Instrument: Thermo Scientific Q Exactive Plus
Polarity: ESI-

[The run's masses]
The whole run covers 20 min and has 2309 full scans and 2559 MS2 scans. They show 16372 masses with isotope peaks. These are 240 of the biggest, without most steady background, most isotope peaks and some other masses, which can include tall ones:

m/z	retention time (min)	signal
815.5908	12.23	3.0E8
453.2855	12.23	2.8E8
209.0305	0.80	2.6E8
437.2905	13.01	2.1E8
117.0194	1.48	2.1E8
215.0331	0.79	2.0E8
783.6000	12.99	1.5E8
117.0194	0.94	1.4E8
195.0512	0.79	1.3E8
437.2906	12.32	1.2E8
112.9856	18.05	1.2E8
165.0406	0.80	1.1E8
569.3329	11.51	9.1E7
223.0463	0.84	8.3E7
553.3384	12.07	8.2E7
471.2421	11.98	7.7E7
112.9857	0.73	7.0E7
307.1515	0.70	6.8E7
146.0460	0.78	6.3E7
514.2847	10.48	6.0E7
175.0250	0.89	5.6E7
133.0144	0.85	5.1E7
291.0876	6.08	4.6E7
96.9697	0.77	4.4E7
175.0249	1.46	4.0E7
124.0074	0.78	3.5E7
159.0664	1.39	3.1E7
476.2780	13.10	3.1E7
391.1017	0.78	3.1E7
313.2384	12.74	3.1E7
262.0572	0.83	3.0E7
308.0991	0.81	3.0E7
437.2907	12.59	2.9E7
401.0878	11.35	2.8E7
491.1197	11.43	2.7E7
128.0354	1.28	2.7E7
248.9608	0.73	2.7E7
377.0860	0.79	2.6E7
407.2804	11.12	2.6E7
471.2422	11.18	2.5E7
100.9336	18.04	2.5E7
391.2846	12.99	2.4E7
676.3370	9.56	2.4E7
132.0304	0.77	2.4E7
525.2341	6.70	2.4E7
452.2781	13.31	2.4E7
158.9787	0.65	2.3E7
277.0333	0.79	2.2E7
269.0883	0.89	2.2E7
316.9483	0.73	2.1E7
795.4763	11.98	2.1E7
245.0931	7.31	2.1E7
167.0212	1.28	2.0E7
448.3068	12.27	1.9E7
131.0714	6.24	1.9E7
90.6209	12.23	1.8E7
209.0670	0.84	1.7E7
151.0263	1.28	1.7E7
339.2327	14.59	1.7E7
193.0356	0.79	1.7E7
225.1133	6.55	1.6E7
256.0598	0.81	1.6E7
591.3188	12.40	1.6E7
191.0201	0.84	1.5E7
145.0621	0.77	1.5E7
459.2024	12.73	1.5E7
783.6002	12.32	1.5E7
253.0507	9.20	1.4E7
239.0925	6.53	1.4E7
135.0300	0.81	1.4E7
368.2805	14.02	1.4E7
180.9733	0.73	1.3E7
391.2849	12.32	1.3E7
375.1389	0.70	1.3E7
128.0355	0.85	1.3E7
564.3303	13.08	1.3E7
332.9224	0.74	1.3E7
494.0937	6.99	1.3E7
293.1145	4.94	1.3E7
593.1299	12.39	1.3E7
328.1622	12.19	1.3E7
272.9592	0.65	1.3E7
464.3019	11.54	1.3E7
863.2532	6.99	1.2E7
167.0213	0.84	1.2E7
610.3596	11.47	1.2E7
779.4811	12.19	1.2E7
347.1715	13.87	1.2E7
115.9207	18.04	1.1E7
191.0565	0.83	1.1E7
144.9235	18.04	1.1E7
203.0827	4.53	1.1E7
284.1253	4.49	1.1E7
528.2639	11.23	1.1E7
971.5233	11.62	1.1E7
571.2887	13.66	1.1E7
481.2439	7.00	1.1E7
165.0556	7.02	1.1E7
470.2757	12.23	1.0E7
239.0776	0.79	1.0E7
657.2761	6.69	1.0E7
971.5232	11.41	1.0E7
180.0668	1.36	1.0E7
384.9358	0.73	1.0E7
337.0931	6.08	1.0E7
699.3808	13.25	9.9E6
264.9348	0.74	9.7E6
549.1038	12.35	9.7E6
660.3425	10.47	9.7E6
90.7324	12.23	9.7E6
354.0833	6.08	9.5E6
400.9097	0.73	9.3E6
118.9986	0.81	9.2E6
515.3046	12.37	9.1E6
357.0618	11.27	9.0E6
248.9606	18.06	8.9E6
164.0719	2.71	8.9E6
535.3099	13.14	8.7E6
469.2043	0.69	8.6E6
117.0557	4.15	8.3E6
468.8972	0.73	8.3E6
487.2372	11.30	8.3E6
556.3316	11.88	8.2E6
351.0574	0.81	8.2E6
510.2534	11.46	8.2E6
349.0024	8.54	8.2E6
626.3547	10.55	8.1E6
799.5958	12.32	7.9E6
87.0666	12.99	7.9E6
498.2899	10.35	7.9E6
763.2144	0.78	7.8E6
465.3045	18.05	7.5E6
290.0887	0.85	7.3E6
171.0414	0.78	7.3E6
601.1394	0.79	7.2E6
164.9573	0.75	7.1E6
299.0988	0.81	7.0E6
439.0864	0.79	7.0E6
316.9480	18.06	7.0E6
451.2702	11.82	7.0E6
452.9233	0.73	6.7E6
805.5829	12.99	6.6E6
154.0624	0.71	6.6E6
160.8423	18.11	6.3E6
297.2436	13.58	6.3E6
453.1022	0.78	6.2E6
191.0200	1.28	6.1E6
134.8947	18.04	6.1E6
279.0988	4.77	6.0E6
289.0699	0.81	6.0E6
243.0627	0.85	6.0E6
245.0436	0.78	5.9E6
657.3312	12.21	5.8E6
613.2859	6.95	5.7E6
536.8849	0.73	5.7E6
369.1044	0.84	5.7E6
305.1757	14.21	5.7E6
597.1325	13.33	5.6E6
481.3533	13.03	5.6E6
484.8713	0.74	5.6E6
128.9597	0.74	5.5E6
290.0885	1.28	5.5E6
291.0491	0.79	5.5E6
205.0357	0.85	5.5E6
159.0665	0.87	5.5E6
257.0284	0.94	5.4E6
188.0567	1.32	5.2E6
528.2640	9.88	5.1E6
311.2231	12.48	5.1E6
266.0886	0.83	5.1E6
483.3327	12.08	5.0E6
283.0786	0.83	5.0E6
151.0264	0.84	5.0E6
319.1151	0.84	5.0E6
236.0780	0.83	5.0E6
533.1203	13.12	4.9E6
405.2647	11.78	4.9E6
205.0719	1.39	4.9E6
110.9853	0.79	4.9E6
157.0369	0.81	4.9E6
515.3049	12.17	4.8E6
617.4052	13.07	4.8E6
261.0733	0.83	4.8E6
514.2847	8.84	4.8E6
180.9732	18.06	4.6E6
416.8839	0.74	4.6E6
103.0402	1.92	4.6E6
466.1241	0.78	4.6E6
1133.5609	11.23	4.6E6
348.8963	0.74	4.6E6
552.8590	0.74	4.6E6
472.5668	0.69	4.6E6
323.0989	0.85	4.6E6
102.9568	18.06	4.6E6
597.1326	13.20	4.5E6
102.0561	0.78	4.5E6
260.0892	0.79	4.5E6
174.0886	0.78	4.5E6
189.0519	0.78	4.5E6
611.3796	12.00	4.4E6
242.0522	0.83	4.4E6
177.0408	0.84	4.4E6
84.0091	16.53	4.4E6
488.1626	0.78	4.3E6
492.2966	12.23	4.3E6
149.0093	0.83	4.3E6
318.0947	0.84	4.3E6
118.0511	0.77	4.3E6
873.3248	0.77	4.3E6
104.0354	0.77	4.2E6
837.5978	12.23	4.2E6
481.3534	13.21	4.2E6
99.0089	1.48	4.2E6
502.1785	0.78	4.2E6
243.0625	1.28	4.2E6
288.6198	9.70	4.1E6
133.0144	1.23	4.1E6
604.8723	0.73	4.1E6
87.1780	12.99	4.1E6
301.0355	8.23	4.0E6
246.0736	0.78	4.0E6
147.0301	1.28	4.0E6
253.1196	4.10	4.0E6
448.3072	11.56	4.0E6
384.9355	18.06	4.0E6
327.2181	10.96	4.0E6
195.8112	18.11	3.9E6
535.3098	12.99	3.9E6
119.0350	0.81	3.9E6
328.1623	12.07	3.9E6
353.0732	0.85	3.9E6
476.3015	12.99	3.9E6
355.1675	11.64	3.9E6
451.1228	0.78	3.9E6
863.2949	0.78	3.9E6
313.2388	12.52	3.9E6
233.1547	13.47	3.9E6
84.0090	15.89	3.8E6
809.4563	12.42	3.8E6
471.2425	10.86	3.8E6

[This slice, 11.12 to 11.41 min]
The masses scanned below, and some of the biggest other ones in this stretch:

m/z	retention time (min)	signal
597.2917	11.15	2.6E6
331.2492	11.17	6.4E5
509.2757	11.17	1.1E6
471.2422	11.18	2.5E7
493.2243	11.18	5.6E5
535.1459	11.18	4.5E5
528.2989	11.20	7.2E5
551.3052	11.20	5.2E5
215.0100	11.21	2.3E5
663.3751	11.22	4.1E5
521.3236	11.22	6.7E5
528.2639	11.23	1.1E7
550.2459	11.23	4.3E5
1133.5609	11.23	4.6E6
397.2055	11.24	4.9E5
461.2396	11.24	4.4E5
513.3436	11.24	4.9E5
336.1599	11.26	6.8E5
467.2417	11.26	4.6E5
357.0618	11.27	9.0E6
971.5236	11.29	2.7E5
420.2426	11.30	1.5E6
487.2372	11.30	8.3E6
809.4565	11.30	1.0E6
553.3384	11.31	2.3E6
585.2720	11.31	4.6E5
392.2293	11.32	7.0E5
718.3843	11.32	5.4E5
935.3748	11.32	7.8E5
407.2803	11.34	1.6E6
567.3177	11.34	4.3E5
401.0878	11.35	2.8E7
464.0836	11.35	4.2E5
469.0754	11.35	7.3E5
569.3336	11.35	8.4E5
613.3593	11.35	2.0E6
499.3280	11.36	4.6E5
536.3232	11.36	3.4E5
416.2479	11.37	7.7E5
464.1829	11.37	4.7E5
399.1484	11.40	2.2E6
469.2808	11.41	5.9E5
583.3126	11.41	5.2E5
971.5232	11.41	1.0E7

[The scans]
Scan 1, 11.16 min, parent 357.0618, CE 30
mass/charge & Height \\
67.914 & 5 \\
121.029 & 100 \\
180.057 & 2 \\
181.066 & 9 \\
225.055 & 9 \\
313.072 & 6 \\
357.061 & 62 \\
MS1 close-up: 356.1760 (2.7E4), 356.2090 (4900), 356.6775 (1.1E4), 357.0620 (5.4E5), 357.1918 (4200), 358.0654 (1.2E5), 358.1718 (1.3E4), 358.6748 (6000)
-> Composition C18H13O8-; not identified further. Confidence 0.99.
Peak assignments: 357.061 C18H13O8- precursor | 313.072 C17H13O6- (CO2 lost) | 225.055 C14H9O3- | 181.066 C13H9O- | 121.029 C7H5O2-

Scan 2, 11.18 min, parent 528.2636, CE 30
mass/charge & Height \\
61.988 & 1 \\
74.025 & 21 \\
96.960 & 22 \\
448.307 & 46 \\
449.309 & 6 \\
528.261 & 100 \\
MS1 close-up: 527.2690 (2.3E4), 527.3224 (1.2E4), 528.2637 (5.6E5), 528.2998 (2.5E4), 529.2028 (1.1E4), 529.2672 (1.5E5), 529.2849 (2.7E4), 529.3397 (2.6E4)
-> [M-H]- of C26H43NO8S; a weak lead is CC(CCC(=O)NCC(=O)O)C1CCC2C3C(O)CC4CC(OS(=O)(=O)O)CCC4(C)C3CCC12C or something close to it. Confidence 0.51.
Chance of each structure for C26H43NO8S [M-H]-: CC(CCC(=O)NCC(=O)O)C1CCC2C3C(O)CC4CC(OS(=O)(=O)O)CCC4(C)C3CCC12C 0.15 | glycochenodeoxycholic acid 7-sulfate, CC(CCC(=O)NCC(=O)O)C1CCC2C3C(OS(=O)(=O)O)CC4CC(O)CCC4(C)C3CCC12C 0.12 | glycodeoxycholic acid 3-sulfate, CC(CCC(=O)NCC(=O)O)C1CCC2C3CCC4CC(OS(=O)(=O)O)CCC4(C)C3CC(O)C12C 0.05 | something else 0.68
Peak assignments: 528.261 C26H42NO8S- precursor | 448.307 C26H42NO5- (SO3 lost) | 96.960 HO4S- | 74.025 C2H4NO2-

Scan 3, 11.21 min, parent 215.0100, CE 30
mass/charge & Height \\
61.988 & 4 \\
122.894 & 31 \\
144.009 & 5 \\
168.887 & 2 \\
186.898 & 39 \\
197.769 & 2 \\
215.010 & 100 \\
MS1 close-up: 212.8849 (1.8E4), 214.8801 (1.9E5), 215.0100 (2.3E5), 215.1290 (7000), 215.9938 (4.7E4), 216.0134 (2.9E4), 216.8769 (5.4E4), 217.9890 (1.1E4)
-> Likely inorganic or metal-containing ion. Confidence 0.80.

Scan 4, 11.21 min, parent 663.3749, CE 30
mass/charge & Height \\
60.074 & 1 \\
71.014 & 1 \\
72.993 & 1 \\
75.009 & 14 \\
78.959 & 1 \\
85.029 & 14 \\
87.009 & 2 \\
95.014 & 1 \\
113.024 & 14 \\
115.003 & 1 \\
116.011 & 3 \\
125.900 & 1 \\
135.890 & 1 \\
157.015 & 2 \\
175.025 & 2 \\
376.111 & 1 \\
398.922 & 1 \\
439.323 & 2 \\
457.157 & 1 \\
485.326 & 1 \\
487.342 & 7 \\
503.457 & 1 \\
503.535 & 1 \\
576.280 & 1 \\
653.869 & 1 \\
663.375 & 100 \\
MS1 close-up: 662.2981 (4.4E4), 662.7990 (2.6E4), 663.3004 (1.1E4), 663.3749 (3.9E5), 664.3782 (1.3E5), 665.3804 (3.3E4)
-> Likely formula C36H56O11 ([M-H]-, ion C36H55O11-). Confidence 0.96.
Peak assignments: 663.375 C36H55O11- precursor | 487.342 C30H47O5- | 485.326 C30H45O5- | 439.323 C29H43O3- | 175.025 C6H7O6- | 157.015 C6H5O5- | 115.003 C4H3O4- | 113.024 C5H5O3- | 95.014 C5H3O2- | 87.009 C3H3O3- | 85.029 C4H5O2- | 75.009 C2H3O3- | 72.993 C2HO3- | 71.014 C3H3O2-

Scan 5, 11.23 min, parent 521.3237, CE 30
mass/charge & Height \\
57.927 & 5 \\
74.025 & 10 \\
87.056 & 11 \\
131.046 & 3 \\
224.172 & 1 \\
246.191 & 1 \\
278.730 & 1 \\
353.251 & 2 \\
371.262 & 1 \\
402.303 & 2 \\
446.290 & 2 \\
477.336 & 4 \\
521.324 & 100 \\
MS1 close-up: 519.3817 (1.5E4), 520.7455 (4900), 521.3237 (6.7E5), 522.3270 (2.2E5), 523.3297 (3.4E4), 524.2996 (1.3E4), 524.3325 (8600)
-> [M-H]- of C28H46N2O7; probably CC(CCC(=O)NCC(=O)NCC(=O)O)C1CCC2C3C(O)CC4CC(O)CCC4(C)C3CC(O)C12C or a near isomer. Confidence 0.78.
Chance of each structure for C28H46N2O7 [M-H]-: CC(CCC(=O)NCC(=O)NCC(=O)O)C1CCC2C3C(O)CC4CC(O)CCC4(C)C3CC(O)C12C 0.13 | something else 0.87
Peak assignments: 521.324 C28H45N2O7- precursor | 446.290 C26H40NO5- (C2H5NO2 lost) | 131.046 C4H7N2O3- | 87.056 C3H7N2O- | 74.025 C2H4NO2-

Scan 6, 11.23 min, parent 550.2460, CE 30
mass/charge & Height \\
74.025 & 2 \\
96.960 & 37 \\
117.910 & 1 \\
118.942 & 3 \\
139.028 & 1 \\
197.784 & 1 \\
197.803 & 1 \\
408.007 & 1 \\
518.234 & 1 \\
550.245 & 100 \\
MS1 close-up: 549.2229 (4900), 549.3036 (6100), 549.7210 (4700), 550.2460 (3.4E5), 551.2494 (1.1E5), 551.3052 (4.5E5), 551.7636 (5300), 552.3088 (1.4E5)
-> Elutes with scan 2, and together they fit one molecule, C26H43NO8S, as [M-H]- there and [M+Na-2H]- here. The ion is then C26H41NNaO8S-.
Peak assignments: 550.245 C26H41NNaO8S- precursor | 96.960 HO4S- | 74.025 C2H4NO2-

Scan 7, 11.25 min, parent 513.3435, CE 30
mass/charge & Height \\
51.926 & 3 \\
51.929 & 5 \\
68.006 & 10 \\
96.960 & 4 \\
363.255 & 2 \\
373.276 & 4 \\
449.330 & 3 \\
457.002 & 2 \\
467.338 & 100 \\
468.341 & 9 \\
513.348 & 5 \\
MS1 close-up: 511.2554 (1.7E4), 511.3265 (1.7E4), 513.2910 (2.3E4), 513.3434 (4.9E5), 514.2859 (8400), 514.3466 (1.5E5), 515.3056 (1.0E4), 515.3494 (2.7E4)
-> Composition C28H49O8-; not identified further. Confidence 1.00. Class: Steroids and steroid derivatives.
Peak assignments: 513.348 C28H49O8- precursor | 467.338 C27H47O6- (CH2O2 lost)

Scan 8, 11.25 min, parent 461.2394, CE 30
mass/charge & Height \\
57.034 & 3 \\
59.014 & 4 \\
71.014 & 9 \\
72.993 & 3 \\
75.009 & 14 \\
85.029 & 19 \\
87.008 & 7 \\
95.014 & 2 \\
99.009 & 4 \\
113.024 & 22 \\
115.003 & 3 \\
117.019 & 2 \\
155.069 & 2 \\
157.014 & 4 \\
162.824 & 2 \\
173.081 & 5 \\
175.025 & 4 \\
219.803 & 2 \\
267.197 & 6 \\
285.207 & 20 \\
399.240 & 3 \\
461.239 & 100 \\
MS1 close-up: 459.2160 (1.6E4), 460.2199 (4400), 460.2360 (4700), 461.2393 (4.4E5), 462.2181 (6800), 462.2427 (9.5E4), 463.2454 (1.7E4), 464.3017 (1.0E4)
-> Composition C22H37O10-; not identified further. Confidence 1.00.
Peak assignments: 461.239 C22H37O10- precursor | 285.207 C16H29O4- | 267.197 C16H27O3- | 175.025 C6H7O6- | 173.081 C8H13O4- | 157.014 C6H5O5- | 117.019 C4H5O4- | 115.003 C4H3O4- | 113.024 C5H5O3- | 99.009 C4H3O3- | 95.014 C5H3O2- | 87.008 C3H3O3- | 85.029 C4H5O2- | 75.009 C2H3O3- | 72.993 C2HO3- | 71.014 C3H3O2- | 59.014 C2H3O2- | 57.034 C3H5O-

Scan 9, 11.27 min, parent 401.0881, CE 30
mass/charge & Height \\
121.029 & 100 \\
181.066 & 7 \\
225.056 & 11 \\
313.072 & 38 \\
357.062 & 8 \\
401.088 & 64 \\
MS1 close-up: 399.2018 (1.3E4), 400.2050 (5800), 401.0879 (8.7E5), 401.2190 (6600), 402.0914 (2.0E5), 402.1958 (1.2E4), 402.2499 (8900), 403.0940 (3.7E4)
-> Best ion formula, uncertain: C20H17O9-. Confidence 0.66.
Chance of each structure for C20H18O9 [M-H]-: O=C(O)c1ccc(C(=O)OCCOC(=O)c2ccc(C(=O)OCCO)cc2)cc1 0.34 | O=C(O)c1ccc(C(=O)OCCOCCOC(=O)c2ccc(C(=O)O)cc2)cc1 0.08 | something else 0.58
Peak assignments: 401.088 C20H17O9- precursor | 357.062 C18H13O8- (C2H4O lost) | 313.072 C17H13O6- (C3H4O3 lost) | 225.056 C14H9O3- | 181.066 C13H9O- | 121.029 C7H5O2-

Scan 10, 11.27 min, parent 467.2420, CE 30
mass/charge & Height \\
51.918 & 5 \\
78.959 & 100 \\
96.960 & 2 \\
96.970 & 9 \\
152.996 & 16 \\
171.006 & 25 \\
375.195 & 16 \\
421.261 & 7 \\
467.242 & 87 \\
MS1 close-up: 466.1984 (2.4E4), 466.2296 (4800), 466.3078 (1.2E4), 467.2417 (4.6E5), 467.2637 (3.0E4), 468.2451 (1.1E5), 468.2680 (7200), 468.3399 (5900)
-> Likely formula C21H41O9P ([M-H]-, ion C21H40O9P-). Confidence 0.71.
Peak assignments: 467.242 C21H40O9P- precursor | 375.195 C18H32O6P- (C3H8O3 lost) | 171.006 C3H8O6P- | 152.996 C3H6O5P- | 96.970 H2O4P- | 78.959 O3P-

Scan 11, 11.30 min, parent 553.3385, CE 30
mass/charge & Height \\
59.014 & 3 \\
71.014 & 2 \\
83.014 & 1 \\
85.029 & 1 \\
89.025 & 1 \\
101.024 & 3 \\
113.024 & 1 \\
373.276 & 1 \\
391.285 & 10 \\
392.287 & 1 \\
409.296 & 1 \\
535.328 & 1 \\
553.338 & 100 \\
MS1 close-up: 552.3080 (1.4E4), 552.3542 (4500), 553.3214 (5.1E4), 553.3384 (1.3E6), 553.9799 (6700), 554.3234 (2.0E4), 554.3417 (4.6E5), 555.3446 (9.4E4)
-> [M-H]- of C30H50O9; a weak lead is CC(CCC(=O)O)C1CCC2C3CCC4CC(OC5OC(CO)C(O)C(O)C5O)CCC4(C)C3CC(O)C12C or something close to it. Confidence 0.51.
Chance of each structure for C30H50O9 [M-H]-: CC(CCC(=O)O)C1CCC2C3CCC4CC(OC5OC(CO)C(O)C(O)C5O)CCC4(C)C3CC(O)C12C 0.13 | CC(CCC(=O)O)C1CCC2C3CC(OC4OC(CO)C(O)C(O)C4O)C4CC(O)CCC4(C)C3CCC12C 0.13 | chenodeoxycholic acid-3-O-glucoside, CC(CCC(=O)O)C1CCC2C3C(O)CC4CC(OC5OC(CO)C(O)C(O)C5O)CCC4(C)C3CCC12C 0.09 | something else 0.65
Peak assignments: 553.338 C30H49O9- precursor | 535.328 C30H47O8- (H2O lost) | 409.296 C24H41O5- | 391.285 C24H39O4- | 373.276 C24H37O3- | 113.024 C5H5O3- | 101.024 C4H5O3- | 89.025 C3H5O3- | 85.029 C4H5O2- | 83.014 C4H3O2- | 71.014 C3H3O2- | 59.014 C2H3O2-

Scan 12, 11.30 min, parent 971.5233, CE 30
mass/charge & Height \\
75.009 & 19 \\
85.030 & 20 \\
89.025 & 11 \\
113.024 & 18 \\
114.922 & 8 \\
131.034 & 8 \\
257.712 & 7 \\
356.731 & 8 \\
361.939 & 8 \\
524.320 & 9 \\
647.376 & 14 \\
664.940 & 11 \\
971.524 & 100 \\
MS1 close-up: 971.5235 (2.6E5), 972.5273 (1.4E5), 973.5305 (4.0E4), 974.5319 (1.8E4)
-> Composition C49H79O19-; not identified further. Confidence 0.94.
Chance of each structure for C48H78O17 [M+HCOO]-: CC1OC(OC2C(OC3C(OC4CCC5(C)C(CCC6(C)C5CC=C5C7CC(C)(C)CC(O)C7(C)CCC56C)C4(C)C)OC(C(=O)O)C(O)C3O)OC(CO)C(O)C2O)C(O)C(O)C1O 0.13 | something else 0.87
Peak assignments: 971.524 C49H79O19- precursor | 131.034 C5H7O4- | 113.024 C5H5O3- | 89.025 C3H5O3- | 85.030 C4H5O2- | 75.009 C2H3O3-

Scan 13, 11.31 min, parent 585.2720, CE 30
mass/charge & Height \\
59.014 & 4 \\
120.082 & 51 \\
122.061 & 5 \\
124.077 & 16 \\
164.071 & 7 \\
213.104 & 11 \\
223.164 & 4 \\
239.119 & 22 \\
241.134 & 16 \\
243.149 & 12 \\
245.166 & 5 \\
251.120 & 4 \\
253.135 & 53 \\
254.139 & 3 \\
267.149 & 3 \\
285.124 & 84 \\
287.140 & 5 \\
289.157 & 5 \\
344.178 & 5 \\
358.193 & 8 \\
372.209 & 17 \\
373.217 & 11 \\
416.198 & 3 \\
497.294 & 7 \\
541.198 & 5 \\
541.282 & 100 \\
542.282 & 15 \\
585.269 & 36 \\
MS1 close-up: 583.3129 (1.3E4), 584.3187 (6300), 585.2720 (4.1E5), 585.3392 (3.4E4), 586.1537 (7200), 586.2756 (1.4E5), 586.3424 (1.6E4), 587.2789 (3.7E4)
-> Likely formula C33H38N4O6 ([M-H]-, ion C33H37N4O6-). Confidence 0.99.
Peak assignments: 585.269 C33H37N4O6- precursor | 541.282 C32H37N4O4- (CO2 lost) | 373.217 C26H29O2- | 358.193 C23H24N3O- | 287.140 C16H19N2O3- | 285.124 C16H17N2O3- | 253.135 C16H17N2O- | 245.166 C15H21N2O- | 243.149 C15H19N2O- | 241.134 C15H17N2O- | 239.119 C15H15N2O- | 213.104 C13H13N2O- | 164.071 C9H10NO2- | 124.077 C7H10NO- | 122.061 C7H8NO- | 120.082 C8H10N- | 59.014 C2H3O2-

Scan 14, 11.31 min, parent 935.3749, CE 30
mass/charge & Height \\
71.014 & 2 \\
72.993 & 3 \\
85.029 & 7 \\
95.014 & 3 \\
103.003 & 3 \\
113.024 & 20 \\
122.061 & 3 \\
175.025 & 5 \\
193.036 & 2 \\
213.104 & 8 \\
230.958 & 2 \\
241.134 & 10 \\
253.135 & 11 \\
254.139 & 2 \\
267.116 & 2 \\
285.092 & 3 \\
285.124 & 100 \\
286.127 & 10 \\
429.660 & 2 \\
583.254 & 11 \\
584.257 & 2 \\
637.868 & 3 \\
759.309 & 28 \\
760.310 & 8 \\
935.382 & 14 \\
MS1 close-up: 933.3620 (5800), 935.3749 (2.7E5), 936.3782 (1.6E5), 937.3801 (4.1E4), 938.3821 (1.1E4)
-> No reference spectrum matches. No formula scored well.

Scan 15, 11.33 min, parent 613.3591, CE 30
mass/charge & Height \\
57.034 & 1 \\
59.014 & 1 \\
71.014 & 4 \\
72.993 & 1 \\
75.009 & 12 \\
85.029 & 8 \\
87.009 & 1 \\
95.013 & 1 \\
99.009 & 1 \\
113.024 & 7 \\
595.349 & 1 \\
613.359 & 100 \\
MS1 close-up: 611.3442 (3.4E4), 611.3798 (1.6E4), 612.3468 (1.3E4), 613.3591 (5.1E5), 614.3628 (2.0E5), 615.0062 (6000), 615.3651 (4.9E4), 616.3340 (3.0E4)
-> Likely formula C32H54O11 ([M-H]-, ion C32H53O11-). Confidence 0.88.
Peak assignments: 613.359 C32H53O11- precursor | 595.349 C32H51O10- (H2O lost) | 113.024 C5H5O3- | 99.009 C4H3O3- | 95.013 C5H3O2- | 87.009 C3H3O3- | 85.029 C4H5O2- | 75.009 C2H3O3- | 72.993 C2HO3- | 71.014 C3H3O2- | 59.014 C2H3O2- | 57.034 C3H5O-

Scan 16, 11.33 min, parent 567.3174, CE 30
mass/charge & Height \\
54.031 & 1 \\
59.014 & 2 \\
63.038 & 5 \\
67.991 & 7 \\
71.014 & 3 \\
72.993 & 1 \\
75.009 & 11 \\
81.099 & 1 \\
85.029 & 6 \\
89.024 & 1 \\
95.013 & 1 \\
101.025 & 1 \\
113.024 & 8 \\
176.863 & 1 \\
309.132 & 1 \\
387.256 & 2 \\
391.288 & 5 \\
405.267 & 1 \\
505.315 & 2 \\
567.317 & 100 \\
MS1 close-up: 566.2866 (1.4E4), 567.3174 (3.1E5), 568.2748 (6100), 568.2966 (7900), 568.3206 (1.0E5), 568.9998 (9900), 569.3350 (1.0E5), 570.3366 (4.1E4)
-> Best ion formula, uncertain: C30H47O10-. Confidence 0.74.
Chance of each structure for C30H48O10 [M-H]-: deoxycholoyl-24-O-(beta-glucuronate), CC(CCC(=O)OC1OC(C(=O)O)C(O)C(O)C1O)C1CCC2C3CCC4CC(O)CCC4(C)C3CC(O)C12C 0.20 | chenodeoxycholoyl-24-O-(beta-glucuronate), CC(CCC(=O)OC1OC(C(=O)O)C(O)C(O)C1O)C1CCC2C3C(O)CC4CC(O)CCC4(C)C3CCC12C 0.17 | deoxycholic acid 3-glucuronide, CC(CCC(=O)O)C1CCC2C3CCC4CC(OC5OC(C(=O)O)C(O)C(O)C5O)CCC4(C)C3CC(O)C12C 0.03 | something else 0.60
Peak assignments: 567.317 C30H47O10- precursor | 113.024 C5H5O3- | 101.025 C4H5O3- | 95.013 C5H3O2- | 89.024 C3H5O3- | 85.029 C4H5O2- | 75.009 C2H3O3- | 72.993 C2HO3- | 71.014 C3H3O2- | 67.991 C3O2-• | 59.014 C2H3O2-

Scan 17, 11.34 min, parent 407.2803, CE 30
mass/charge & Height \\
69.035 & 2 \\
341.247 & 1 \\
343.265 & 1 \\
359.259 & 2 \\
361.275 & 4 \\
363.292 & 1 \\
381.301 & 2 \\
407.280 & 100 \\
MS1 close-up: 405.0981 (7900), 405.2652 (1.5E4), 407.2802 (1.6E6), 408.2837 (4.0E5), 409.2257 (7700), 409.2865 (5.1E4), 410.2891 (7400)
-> Composition C24H39O5-; not identified further. Confidence 1.00.
Peak assignments: 407.280 C24H39O5- precursor | 361.275 C23H37O3- (CH2O2 lost) | 359.259 C23H35O3- (CH4O2 lost) | 343.265 C23H35O2- (CH2O2 + H2O lost) | 69.035 C4H5O-

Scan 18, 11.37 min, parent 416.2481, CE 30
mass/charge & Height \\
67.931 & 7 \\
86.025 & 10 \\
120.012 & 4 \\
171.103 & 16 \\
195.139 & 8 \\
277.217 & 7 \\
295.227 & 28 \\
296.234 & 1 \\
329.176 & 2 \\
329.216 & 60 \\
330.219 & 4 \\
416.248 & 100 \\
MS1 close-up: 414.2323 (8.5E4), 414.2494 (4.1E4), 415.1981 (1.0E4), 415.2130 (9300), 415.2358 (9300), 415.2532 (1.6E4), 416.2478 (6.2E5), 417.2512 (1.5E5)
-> Composition C21H38NO5S-; not identified further. Confidence 0.99. Class: Fatty Acyls.
Peak assignments: 416.248 C21H38NO5S- precursor | 329.216 C18H33O3S- (C3H5NO2 lost) | 295.227 C18H31O3- | 277.217 C18H29O2- | 195.139 C12H19O2- | 171.103 C9H15O3- | 120.012 C3H6NO2S- | 86.025 C3H4NO2-

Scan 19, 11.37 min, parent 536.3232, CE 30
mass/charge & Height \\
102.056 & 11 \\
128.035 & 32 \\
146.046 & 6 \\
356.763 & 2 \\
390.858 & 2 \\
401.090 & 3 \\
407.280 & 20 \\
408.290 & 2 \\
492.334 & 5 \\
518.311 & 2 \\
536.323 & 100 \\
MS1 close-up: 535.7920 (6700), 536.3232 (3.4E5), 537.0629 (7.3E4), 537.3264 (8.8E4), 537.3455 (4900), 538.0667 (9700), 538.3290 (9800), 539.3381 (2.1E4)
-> Composition C29H46NO8-; not identified further. Confidence 1.00.
Peak assignments: 536.323 C29H46NO8- precursor | 518.311 C29H44NO7- (H2O lost) | 492.334 C28H46NO6- (CO2 lost) | 408.290 C27H38NO2- | 407.280 C24H39O5- | 146.046 C5H8NO4- | 128.035 C5H6NO3- | 102.056 C4H8NO2-

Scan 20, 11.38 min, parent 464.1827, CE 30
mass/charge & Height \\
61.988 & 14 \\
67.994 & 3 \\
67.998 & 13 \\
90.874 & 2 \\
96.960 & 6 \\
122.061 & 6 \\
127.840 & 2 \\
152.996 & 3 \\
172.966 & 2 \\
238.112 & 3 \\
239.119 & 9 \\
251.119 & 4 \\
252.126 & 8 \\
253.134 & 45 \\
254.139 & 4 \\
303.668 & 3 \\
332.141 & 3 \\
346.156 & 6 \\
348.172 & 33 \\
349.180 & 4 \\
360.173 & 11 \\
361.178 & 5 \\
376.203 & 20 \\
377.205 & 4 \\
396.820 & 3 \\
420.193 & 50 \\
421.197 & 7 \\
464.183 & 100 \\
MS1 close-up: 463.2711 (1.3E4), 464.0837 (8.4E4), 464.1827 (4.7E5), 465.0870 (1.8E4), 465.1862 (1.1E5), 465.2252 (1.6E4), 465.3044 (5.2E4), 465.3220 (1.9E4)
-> Composition C25H26N3O6-; not identified further. Confidence 0.99. Class: Tetrapyrroles and derivatives.
Peak assignments: 464.183 C25H26N3O6- precursor | 420.193 C24H26N3O4- (CO2 lost) | 376.203 C23H26N3O2- (C2O4 lost) | 348.172 C21H22N3O2- | 346.156 C21H20N3O2- | 332.141 C20H18N3O2- | 253.134 C16H17N2O- | 252.126 C16H16N2O-• | 251.119 C16H15N2O- | 239.119 C15H15N2O- | 122.061 C7H8NO-

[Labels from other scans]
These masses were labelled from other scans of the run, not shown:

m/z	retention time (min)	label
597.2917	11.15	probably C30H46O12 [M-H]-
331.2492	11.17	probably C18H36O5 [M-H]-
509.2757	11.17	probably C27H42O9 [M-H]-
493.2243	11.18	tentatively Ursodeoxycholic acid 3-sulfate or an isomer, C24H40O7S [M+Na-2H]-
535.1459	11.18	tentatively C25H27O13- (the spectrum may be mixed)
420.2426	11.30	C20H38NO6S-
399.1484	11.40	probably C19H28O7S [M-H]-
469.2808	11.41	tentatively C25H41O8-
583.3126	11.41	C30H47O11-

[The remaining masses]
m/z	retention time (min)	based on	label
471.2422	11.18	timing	probably [M-H]- of the molecule that gives 493.2243 (tentatively Ursodeoxycholic acid 3-sulfate or an isomer)
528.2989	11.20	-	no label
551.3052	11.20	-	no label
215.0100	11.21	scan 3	probably an inorganic or metal-containing ion
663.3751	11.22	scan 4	probably C36H56O11 [M-H]-
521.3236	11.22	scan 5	likely CC(CCC(=O)NCC(=O)NCC(=O)O)C1CCC2C3C(O)CC4CC(O)CCC4(C)C3CC(O)C12C or an isomer, C28H46N2O7 [M-H]-
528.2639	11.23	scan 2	tentatively CC(CCC(=O)NCC(=O)O)C1CCC2C3C(O)CC4CC(OS(=O)(=O)O)CCC4(C)C3CCC12C or an isomer, C26H43NO8S [M-H]-
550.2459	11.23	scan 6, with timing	probably [M+Na-2H]- of the molecule that gives 528.2639 (C26H43NO8S)
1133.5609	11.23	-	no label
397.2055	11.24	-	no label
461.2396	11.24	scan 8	C22H37O10-
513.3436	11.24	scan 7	C28H49O8-
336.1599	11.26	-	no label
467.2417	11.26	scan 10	probably C21H41O9P [M-H]-
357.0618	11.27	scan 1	C18H13O8-
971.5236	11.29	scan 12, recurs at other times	C49H79O19- (perhaps background, or a peak's tail)
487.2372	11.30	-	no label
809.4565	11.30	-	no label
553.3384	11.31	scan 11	tentatively CC(CCC(=O)O)C1CCC2C3CCC4CC(OC5OC(CO)C(O)C(O)C5O)CCC4(C)C3CC(O)C12C or an isomer, C30H50O9 [M-H]-
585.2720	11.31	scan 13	probably C33H38N4O6 [M-H]-
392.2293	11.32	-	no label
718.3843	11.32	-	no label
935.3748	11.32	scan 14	no label
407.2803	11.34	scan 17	C24H39O5-
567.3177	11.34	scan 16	tentatively C30H47O10-
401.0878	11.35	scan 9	tentatively C20H17O9-, which with 464.0836 and 469.0754 fits [M-H]- of C20H18O9
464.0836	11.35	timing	probably [M+NO3]- of the molecule that gives 401.0878 (tentatively C20H18O9)
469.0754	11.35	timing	probably [M-H+HCOONa]- of the molecule that gives 401.0878 (tentatively C20H18O9)
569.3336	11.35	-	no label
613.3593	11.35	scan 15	probably C32H54O11 [M-H]-
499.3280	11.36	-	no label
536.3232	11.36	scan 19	C29H46NO8-
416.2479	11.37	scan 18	C21H38NO5S-
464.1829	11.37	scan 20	C25H26N3O6-
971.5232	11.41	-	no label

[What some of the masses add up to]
- At 11.18 min, 2 masses probably come from one molecule, tentatively Ursodeoxycholic acid 3-sulfate or an isomer (C24H40O7S): 493.2243 [M+Na-2H]- and 471.2422 [M-H]-.
- At 11.23 min, 2 masses probably come from one molecule, tentatively CC(CCC(=O)NCC(=O)O)C1CCC2C3C(O)CC4CC(OS(=O)(=O)O)CCC4(C)C3CCC12C or an isomer (C26H43NO8S): 528.2639 [M-H]- and 550.2459 [M+Na-2H]-.
- At 11.35 min, 3 masses probably come from one molecule, C20H18O9: 401.0878 [M-H]-, 464.0836 [M+NO3]- and 469.0754 [M-H+HCOONa]-.